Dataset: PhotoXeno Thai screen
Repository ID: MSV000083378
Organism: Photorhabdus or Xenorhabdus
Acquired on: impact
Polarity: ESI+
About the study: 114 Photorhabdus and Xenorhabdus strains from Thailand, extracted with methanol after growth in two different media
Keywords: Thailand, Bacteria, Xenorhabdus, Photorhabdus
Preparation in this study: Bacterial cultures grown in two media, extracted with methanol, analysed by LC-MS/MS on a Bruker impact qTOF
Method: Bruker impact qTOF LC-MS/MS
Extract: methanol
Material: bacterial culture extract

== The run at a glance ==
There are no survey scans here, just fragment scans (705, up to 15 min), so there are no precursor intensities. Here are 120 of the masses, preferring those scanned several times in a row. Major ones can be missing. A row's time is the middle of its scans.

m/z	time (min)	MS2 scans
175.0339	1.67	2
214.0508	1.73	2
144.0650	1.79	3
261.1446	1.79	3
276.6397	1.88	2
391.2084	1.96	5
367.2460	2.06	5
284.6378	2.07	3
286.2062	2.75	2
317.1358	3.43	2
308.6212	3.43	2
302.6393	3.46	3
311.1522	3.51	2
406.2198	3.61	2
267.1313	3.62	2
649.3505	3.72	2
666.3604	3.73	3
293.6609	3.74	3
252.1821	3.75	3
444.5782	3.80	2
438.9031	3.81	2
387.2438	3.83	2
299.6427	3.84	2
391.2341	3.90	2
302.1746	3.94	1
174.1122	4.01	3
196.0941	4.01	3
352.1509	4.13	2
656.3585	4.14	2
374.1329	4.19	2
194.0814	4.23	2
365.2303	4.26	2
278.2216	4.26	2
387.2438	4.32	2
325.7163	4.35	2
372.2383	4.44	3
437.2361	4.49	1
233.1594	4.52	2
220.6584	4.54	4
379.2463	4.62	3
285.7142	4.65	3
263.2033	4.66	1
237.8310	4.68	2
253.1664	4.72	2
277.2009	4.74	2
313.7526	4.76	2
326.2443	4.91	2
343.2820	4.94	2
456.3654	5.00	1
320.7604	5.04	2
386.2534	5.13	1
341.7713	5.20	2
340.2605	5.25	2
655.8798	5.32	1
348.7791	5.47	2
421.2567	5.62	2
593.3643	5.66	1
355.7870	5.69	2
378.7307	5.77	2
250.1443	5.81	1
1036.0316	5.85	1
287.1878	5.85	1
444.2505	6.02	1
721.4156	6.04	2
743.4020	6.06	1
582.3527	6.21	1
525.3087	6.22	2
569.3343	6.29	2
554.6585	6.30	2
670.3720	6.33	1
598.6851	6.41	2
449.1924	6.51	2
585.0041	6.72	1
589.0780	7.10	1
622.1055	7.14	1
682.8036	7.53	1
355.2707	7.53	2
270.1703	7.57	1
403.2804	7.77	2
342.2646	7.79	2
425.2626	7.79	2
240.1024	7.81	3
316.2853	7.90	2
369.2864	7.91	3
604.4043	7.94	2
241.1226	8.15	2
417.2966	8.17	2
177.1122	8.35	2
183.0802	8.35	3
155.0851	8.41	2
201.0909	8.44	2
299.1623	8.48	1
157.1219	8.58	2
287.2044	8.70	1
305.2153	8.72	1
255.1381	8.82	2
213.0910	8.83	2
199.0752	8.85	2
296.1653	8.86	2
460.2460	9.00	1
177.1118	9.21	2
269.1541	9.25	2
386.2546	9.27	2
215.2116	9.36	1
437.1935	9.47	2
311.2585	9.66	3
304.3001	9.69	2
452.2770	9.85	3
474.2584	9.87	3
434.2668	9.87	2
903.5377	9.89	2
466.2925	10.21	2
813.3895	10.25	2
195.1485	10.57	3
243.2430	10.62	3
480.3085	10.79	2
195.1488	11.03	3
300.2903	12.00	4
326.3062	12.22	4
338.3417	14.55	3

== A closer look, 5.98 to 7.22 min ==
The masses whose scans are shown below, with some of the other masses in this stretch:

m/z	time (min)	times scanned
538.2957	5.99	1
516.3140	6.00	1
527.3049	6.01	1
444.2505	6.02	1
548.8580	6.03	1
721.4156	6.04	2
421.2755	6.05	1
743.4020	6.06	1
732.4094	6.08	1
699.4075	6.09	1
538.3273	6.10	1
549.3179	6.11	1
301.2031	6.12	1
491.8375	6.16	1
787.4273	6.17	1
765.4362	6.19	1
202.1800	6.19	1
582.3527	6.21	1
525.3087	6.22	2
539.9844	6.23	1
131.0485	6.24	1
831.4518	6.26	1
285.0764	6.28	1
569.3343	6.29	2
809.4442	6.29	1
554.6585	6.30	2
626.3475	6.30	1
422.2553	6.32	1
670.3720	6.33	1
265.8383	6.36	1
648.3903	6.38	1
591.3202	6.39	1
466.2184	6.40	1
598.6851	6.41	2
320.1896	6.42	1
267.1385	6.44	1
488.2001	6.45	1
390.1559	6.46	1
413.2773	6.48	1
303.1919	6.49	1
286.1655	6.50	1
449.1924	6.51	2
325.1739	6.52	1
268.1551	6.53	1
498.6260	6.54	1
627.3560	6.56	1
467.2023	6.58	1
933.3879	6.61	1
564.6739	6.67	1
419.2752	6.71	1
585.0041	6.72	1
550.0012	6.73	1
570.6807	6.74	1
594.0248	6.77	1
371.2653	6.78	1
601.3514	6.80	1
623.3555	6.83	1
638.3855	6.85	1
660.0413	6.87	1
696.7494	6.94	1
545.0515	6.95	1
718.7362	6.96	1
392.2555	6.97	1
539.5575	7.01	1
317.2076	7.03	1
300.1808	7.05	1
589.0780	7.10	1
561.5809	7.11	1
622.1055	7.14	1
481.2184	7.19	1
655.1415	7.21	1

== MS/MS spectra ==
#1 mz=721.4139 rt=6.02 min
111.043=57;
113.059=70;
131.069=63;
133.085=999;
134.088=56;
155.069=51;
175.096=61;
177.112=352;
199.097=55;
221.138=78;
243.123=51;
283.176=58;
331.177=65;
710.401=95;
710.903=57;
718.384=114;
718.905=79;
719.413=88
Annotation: Formula candidates: C39H61O12+ 0.10.

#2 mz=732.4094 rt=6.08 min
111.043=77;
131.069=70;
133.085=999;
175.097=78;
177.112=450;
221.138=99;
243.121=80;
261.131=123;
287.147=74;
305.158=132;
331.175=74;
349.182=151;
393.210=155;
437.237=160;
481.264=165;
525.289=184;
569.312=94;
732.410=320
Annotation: Formula candidates: C36H62NO14+ 0.27.

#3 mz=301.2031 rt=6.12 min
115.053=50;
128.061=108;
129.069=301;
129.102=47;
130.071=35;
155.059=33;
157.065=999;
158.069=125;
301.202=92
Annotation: Tentative composition C17H25N4O+.
Fragment ions: m/z 301.202 C17H25N4O+ (precursor) | m/z 157.065 C11H9O+ loss of C6H16N4 | m/z 129.102 C6H13N2O+ loss of C11H12N2 | m/z 129.069 C10H9+ loss of C7H16N4O | m/z 115.053 C9H7+ loss of C8H18N4O

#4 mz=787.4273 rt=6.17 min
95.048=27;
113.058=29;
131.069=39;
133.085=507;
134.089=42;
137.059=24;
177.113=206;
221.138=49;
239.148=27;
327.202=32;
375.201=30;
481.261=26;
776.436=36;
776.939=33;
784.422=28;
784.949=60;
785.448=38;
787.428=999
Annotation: Tentative composition C36H67O18+.
Fragment ions: m/z 787.428 C36H67O18+ (precursor) | m/z 481.261 C22H41O11+ | m/z 375.201 C18H31O8+ | m/z 327.202 C14H31O8+ | m/z 239.148 C10H23O6+ | m/z 221.138 C10H21O5+ | m/z 177.113 C8H17O4+ | m/z 137.059 C8H9O2+ | m/z 133.085 C6H13O3+ | m/z 131.069 C6H11O3+ | m/z 113.058 C6H9O2+ | m/z 95.048 C6H7O+

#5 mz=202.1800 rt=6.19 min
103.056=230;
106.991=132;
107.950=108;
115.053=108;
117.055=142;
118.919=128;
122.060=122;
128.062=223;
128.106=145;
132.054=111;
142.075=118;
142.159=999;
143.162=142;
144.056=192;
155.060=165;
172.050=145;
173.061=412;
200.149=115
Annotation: Mass differences fit C2H4O2 to 142.159. Low-mass fragments fit 142.159 C9H20N+.

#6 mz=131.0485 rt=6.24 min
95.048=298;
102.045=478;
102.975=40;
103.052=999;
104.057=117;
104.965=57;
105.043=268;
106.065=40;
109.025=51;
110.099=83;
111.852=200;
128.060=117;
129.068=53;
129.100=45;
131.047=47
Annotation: The ion is C9H7O+. A better scan would help confirm this.
Fragment ions: m/z 131.047 C9H7O+ (precursor) | m/z 103.052 C8H7+ loss of CO

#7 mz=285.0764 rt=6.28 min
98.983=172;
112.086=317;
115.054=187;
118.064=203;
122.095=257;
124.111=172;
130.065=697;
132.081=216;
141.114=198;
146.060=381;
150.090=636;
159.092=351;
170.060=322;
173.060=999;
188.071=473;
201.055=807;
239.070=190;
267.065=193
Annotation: Mass differences fit H2O to 267.065, CH2O2 to 239.070.

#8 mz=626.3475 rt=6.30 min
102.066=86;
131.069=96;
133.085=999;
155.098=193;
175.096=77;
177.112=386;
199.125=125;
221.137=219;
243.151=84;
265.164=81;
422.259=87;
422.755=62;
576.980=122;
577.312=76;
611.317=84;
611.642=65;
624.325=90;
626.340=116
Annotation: Tentative composition C30H53NNaO11+. Another ion of the same compound would help confirm this.
Fragment ions: m/z 626.340 C30H53NNaO11+ (precursor) | m/z 265.164 C12H25O6+ | m/z 221.137 C10H21O5+ | m/z 177.112 C8H17O4+ | m/z 175.096 C8H15O4+ | m/z 133.085 C6H13O3+ | m/z 131.069 C6H11O3+

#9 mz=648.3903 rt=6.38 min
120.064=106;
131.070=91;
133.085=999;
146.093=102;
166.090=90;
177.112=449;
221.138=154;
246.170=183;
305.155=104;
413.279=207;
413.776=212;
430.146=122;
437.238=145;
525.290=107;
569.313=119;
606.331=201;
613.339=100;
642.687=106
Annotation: Tentative composition C32H58NO12+.
Fragment ions: m/z 525.290 C24H45O12+ loss of C8H13N | m/z 437.238 C20H37O10+ | m/z 246.170 C12H24NO4+ | m/z 221.138 C10H21O5+ | m/z 177.112 C8H17O4+ | m/z 133.085 C6H13O3+ | m/z 131.070 C6H11O3+ | m/z 120.064 C4H10NO3+

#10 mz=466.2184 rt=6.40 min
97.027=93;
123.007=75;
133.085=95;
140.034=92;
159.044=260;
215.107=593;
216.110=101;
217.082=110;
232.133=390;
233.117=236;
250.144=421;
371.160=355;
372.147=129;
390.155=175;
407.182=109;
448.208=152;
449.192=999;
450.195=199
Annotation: [M+NH4]+ of C22H28N2O8; a weak lead is CC(=O)NC1CC(=O)OC1C(O)C(=O)NC(CC(C)C)C1Cc2cccc(O)c2C(=O)O1 or something close to it.
Ranked candidates: CC(=O)NC1CC(=O)OC1C(O)C(=O)NC(CC(C)C)C1Cc2cccc(O)c2C(=O)O1 as [M+NH4]+: 0.38 | CC(=O)NC(CC(N)=O)C(O)C(O)C(=O)NC(CC(C)C)C1Cc2cccc(O)c2C(=O)O1 as [M+H]+: 0.14 | none of these: 0.48
Fragment ions: m/z 449.192 C22H29N2O8+ loss of NH3 | m/z 448.208 C22H30N3O7+ loss of H2O | m/z 407.182 C20H27N2O7+ loss of C2H5NO | m/z 390.155 C20H24NO7+ loss of C2H8N2O | m/z 371.160 C20H23N2O5+ | m/z 250.144 C14H20NO3+ | m/z 233.117 C14H17O3+ | m/z 232.133 C14H18NO2+ | m/z 215.107 C14H15O2+ | m/z 159.044 C10H7O2+ | m/z 140.034 C6H6NO3+ | m/z 133.085 C6H13O3+ | m/z 97.027 C5H5O2+

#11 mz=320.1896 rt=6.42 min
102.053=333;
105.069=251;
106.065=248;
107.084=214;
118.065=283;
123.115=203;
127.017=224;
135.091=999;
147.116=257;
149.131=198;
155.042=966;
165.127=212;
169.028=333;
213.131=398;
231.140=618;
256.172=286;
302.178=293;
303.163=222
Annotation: Tentative composition C15H30NO4S+. A better scan would help confirm this.
Fragment ions: m/z 303.163 C15H27O4S+ loss of NH3 | m/z 302.178 C15H28NO3S+ loss of H2O | m/z 256.172 C14H26NOS+ loss of CH2O2 + H2O | m/z 231.140 C12H23O2S+ loss of C3H7NO2 | m/z 213.131 C12H21OS+ loss of C3H9NO3 | m/z 165.127 C11H17O+ | m/z 149.131 C11H17+ | m/z 147.116 C11H15+ | m/z 123.115 C9H15+ loss of C6H15NO4S | m/z 118.065 C8H8N+ | m/z 107.084 C8H11+ | m/z 106.065 C7H8N+ | m/z 105.069 C8H9+ | m/z 102.053 C4H8NO2+

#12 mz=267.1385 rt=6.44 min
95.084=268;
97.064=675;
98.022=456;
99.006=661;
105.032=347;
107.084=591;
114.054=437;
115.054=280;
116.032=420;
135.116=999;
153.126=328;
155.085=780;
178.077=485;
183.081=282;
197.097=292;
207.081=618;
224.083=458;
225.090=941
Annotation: Mass differences fit C3H6 to 225.090. Low-mass fragments fit 116.032 C4H6NO3+.

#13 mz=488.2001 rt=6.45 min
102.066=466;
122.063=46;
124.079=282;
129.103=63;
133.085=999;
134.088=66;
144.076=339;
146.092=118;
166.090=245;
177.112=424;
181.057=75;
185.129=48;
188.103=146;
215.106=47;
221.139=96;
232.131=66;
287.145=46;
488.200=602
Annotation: C22H31N3NaO8+; most likely C22H31N3O8 as [M+Na]+. No structure assigned. Another ion of the same compound would help confirm this.
Fragment ions: m/z 488.200 C22H31N3NaO8+ (precursor) | m/z 215.106 C14H15O2+ | m/z 181.057 C6H10N2NaO3+ | m/z 177.112 C8H17O4+ | m/z 133.085 C6H13O3+ | m/z 129.103 C6H13N2O+ | m/z 102.066 C3H8N3O+

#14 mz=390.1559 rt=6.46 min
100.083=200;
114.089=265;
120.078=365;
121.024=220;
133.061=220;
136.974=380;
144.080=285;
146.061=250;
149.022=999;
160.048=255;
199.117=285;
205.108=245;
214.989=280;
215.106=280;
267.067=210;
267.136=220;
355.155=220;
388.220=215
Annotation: Tentative composition C20H24NO7+. A better scan would help confirm this.

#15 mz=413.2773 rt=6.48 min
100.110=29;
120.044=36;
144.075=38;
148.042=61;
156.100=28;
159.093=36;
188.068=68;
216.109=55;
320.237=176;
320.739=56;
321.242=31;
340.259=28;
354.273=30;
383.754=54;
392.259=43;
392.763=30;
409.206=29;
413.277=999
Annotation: Low-mass fragments fit 100.110 C6H14N+.

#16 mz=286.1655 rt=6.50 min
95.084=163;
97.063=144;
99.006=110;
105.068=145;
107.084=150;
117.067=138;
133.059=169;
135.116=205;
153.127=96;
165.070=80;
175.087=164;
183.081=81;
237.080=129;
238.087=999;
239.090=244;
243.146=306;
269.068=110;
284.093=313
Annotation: Tentative composition C14H24NO5+. Another ion of the same compound would help confirm this. Some main peaks are unassigned, so the spectrum may be mixed.

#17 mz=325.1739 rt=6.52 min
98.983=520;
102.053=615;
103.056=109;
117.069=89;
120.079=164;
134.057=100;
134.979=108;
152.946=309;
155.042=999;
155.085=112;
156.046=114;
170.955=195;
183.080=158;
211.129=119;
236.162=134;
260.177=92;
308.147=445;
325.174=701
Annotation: Tentative composition C14H26N2NaO5+. A better scan would help confirm this.
Fragment ions: m/z 325.174 C14H26N2NaO5+ (precursor) | m/z 308.147 C14H23NNaO5+ loss of NH3 | m/z 183.080 C13H11O+ | m/z 155.085 C12H11+ | m/z 117.069 C9H9+ | m/z 102.053 C4H8NO2+

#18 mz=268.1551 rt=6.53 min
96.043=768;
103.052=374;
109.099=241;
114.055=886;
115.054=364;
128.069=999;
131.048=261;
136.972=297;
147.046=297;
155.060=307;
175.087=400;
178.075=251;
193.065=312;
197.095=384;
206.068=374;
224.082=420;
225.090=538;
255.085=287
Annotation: Low-mass fragments fit 114.055 C5H8NO2+.

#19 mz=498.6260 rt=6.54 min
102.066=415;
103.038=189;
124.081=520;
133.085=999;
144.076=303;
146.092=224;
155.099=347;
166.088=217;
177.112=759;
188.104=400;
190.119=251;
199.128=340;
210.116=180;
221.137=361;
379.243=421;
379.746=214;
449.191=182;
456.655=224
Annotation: Low-mass fragments fit 103.038 C4H7O3+.

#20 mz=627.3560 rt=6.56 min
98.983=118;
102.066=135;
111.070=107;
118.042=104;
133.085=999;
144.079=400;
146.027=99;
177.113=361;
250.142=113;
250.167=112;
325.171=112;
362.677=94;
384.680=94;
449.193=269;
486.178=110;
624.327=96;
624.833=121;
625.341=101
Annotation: The ion is C28H52N4NaO10+. A better scan would help confirm this.
Ranked candidates for C14H26N2O5 [2M+Na]+: 3-hydroxydecanoyl asparagine, CCCCCCCC(O)CC(=O)NC(CC(N)=O)C(=O)O (in silico): 0.13 | NC(=O)CC(NC(=O)CCCCCCCCCO)C(=O)O (in silico): 0.03 | none of these: 0.84
Fragment ions: m/z 133.085 C6H13O3+ | m/z 102.066 C3H8N3O+

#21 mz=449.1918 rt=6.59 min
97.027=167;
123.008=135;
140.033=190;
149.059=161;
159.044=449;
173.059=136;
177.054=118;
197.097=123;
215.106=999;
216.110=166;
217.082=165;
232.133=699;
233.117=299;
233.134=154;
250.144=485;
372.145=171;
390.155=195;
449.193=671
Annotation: [M+H]+ of C22H28N2O8; a weak lead is CC(=O)NC1CC(=O)OC1C(O)C(=O)NC(CC(C)C)C1Cc2cccc(O)c2C(=O)O1 or something close to it.
Ranked candidates for C22H28N2O8 [M+H]+: CC(=O)NC1CC(=O)OC1C(O)C(=O)NC(CC(C)C)C1Cc2cccc(O)c2C(=O)O1: 0.42 | none of these: 0.58
Fragment ions: m/z 449.193 C22H29N2O8+ (precursor) | m/z 390.155 C20H24NO7+ loss of C2H5NO | m/z 372.145 C20H22NO6+ loss of C2H7NO2 | m/z 250.144 C14H20NO3+ loss of C8H9NO5 | m/z 233.117 C14H17O3+ | m/z 232.133 C14H18NO2+ | m/z 215.106 C14H15O2+ | m/z 197.097 C14H13O+ | m/z 177.054 C10H9O3+ | m/z 173.059 C11H9O2+ | m/z 159.044 C10H7O2+ | m/z 149.059 C9H9O2+ | m/z 140.033 C6H6NO3+ | m/z 97.027 C5H5O2+

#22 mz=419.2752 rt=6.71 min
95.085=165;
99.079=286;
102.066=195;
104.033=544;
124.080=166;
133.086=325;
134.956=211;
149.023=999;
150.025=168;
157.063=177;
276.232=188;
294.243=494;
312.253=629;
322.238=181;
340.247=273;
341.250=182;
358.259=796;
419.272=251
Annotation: Low-mass fragments fit 104.033 C3H6NO3+.

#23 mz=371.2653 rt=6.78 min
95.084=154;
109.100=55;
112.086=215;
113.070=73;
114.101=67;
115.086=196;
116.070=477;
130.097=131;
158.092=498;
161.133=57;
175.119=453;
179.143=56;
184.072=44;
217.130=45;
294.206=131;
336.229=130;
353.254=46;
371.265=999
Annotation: C18H35N4O4+; most likely C18H34N4O4 as [M+H]+. No structure assigned.
Fragment ions: m/z 371.265 C18H35N4O4+ (precursor) | m/z 353.254 C18H33N4O3+ loss of H2O | m/z 336.229 C18H30N3O3+ loss of H2O + NH3 | m/z 294.206 C17H28NO3+ loss of CH7N3O | m/z 179.143 C12H19O+ loss of C6H16N4O3 | m/z 175.119 C6H15N4O2+ loss of C12H20O2 | m/z 161.133 C12H17+ | m/z 158.092 C6H12N3O2+ | m/z 130.097 C5H12N3O+ | m/z 116.070 C5H10NO2+ | m/z 115.086 C5H11N2O+ | m/z 114.101 C5H12N3+ | m/z 113.070 C5H9N2O+ | m/z 112.086 C5H10N3+ | m/z 109.100 C8H13+ | m/z 95.084 C7H11+

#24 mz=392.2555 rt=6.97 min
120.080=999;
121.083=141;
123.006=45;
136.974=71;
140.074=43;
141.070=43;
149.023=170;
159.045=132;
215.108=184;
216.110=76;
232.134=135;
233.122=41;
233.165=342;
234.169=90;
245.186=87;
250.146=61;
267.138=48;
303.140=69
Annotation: [M+H]+ of C21H33N3O4; a weak lead is Phe-Leu-Ile, CCC(C)C(NC(=O)C(CC(C)C)NC(=O)C(N)Cc1ccccc1)C(=O)O or something close to it. Likely class: Polypeptides. A better scan would help confirm this.
Ranked candidates for C21H33N3O4 [M+H]+: Phe-Leu-Ile, CCC(C)C(NC(=O)C(CC(C)C)NC(=O)C(N)Cc1ccccc1)C(=O)O: 0.05 | Phe-Leu-Leu, CC(C)CC(NC(=O)C(CC(C)C)NC(=O)C(N)Cc1ccccc1)C(=O)O: 0.04 | Phe-Ile-Ile, CCC(C)C(NC(=O)C(NC(=O)C(N)Cc1ccccc1)C(C)CC)C(=O)O: 0.03 | none of these: 0.88
Fragment ions: m/z 267.138 C18H19O2+ | m/z 245.186 C12H25N2O3+ loss of C9H9NO | m/z 233.165 C14H21N2O+ loss of C7H13NO3 | m/z 232.134 C14H18NO2+ loss of C7H16N2O2 | m/z 215.108 C14H15O2+ loss of C7H19N3O2 | m/z 149.023 C8H5O3+ | m/z 141.070 C11H9+ | m/z 120.080 C8H10N+

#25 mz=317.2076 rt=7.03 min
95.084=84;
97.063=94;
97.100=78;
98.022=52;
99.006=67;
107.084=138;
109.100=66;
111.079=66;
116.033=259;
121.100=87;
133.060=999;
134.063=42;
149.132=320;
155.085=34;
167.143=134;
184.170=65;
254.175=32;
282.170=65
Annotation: C15H29N2O5+; most likely C15H28N2O5 as [M+H]+. No structure assigned. Another ion of the same compound would help confirm this.
Fragment ions: m/z 282.170 C15H24NO4+ loss of H2O + NH3 | m/z 184.170 C11H22NO+ loss of C4H7NO4 | m/z 167.143 C11H19O+ loss of C4H10N2O4 | m/z 149.132 C11H17+ loss of C4H12N2O5 | m/z 133.060 C4H9N2O3+ loss of C11H20O2 | m/z 121.100 C9H13+ loss of C6H16N2O5 | m/z 116.033 C4H6NO3+ | m/z 111.079 C7H11O+ | m/z 109.100 C8H13+ | m/z 107.084 C8H11+ | m/z 99.006 C4H3O3+ | m/z 98.022 C4H4NO2+ | m/z 97.100 C7H13+ | m/z 97.063 C6H9O+ | m/z 95.084 C7H11+

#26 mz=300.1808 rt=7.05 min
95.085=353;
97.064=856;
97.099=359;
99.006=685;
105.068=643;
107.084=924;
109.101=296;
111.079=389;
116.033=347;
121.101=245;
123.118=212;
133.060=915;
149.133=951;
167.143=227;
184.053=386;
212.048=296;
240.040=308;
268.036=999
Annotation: Low-mass fragments fit 149.133 C11H17+, 116.033 C4H6NO3+, 97.099 C7H13+.

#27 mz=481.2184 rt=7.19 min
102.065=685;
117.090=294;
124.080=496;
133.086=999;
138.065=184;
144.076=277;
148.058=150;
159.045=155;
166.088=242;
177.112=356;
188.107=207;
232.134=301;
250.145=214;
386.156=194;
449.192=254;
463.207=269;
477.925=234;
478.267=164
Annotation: Mass differences fit H2O to 463.207, CH4O to 449.192.

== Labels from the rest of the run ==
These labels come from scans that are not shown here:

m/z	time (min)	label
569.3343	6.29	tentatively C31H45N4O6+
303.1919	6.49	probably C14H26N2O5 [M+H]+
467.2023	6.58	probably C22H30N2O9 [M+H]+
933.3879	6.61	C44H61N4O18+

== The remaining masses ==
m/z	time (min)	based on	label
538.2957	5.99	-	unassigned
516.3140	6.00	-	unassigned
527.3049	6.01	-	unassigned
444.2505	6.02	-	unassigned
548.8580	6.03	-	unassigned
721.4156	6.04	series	probably an ethoxylated polymer, in a series with steps of C2H4O
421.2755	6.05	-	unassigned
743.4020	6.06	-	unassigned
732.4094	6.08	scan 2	unassigned
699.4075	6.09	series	probably an ethoxylated polymer, in a series with steps of C2H4O
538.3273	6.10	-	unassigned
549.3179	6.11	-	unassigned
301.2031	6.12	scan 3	tentatively C17H25N4O+
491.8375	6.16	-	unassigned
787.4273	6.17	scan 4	tentatively C36H67O18+
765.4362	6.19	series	probably an ethoxylated polymer, in a series with steps of C2H4O
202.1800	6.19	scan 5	unassigned
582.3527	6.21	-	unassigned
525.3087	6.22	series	probably an ethoxylated polymer, in a series with steps of C2H4O
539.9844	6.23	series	probably an ethoxylated polymer, in a series with steps of C2H4O
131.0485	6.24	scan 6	probably C9H7O+
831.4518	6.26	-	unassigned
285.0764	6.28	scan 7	unassigned
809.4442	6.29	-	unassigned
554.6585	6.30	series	probably an ethoxylated polymer, in a series with steps of C2H4O
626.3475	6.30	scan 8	tentatively C30H53NNaO11+
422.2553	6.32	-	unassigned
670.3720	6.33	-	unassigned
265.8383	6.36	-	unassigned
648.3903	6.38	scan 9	tentatively C32H58NO12+
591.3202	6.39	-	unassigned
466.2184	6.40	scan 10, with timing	tentatively CC(=O)NC1CC(=O)OC1C(O)C(=O)NC(CC(C)C)C1Cc2cccc(O)c2C(=O)O1 or an isomer, C22H28N2O8 [M+NH4]+, though it may just be [M+H]+ of the molecule that gives 488.2001 (C22H31N3O8)
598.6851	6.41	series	probably an ethoxylated polymer, in a series with steps of C2H4O
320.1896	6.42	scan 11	tentatively C15H30NO4S+
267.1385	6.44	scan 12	unassigned
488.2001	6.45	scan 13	probably C22H31N3O8 [M+Na]+
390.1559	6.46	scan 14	tentatively C20H24NO7+
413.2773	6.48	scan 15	unassigned
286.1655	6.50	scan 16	tentatively C14H24NO5+ (the spectrum may be mixed)
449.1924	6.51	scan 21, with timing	tentatively CC(=O)NC1CC(=O)OC1C(O)C(=O)NC(CC(C)C)C1Cc2cccc(O)c2C(=O)O1 or an isomer, C22H28N2O8 [M+H]+, though it may just be [M+H-H2O]+ of the molecule that gives 467.2023 (C22H30N2O9)
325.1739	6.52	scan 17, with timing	probably [M+Na]+ of the molecule that gives 303.1919 (C14H26N2O5)
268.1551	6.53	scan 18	unassigned
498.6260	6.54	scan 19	unassigned
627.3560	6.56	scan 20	probably C28H52N4NaO10+
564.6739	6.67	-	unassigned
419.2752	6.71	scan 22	unassigned
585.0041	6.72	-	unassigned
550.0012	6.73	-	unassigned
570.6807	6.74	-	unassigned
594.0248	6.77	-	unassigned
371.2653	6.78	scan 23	probably C18H34N4O4 [M+H]+
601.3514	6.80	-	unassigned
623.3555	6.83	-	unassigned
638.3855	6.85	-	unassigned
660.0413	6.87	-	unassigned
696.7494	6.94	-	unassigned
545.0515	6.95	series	probably an ethoxylated polymer, in a series with steps of C2H4O
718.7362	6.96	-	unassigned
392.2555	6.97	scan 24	tentatively Phe-Leu-Ile or an isomer, C21H33N3O4 [M+H]+
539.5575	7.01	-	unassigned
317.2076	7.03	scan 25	probably C15H28N2O5 [M+H]+
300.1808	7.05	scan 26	unassigned
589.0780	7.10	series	probably an ethoxylated polymer, in a series with steps of C2H4O
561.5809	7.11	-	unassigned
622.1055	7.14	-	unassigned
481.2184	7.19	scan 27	unassigned
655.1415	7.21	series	probably an ethoxylated polymer, in a series with steps of C2H4O

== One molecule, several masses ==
- At 6.49 min, 2 masses probably come from one molecule, C14H26N2O5: 303.1919 [M+H]+ and 325.1739 [M+Na]+.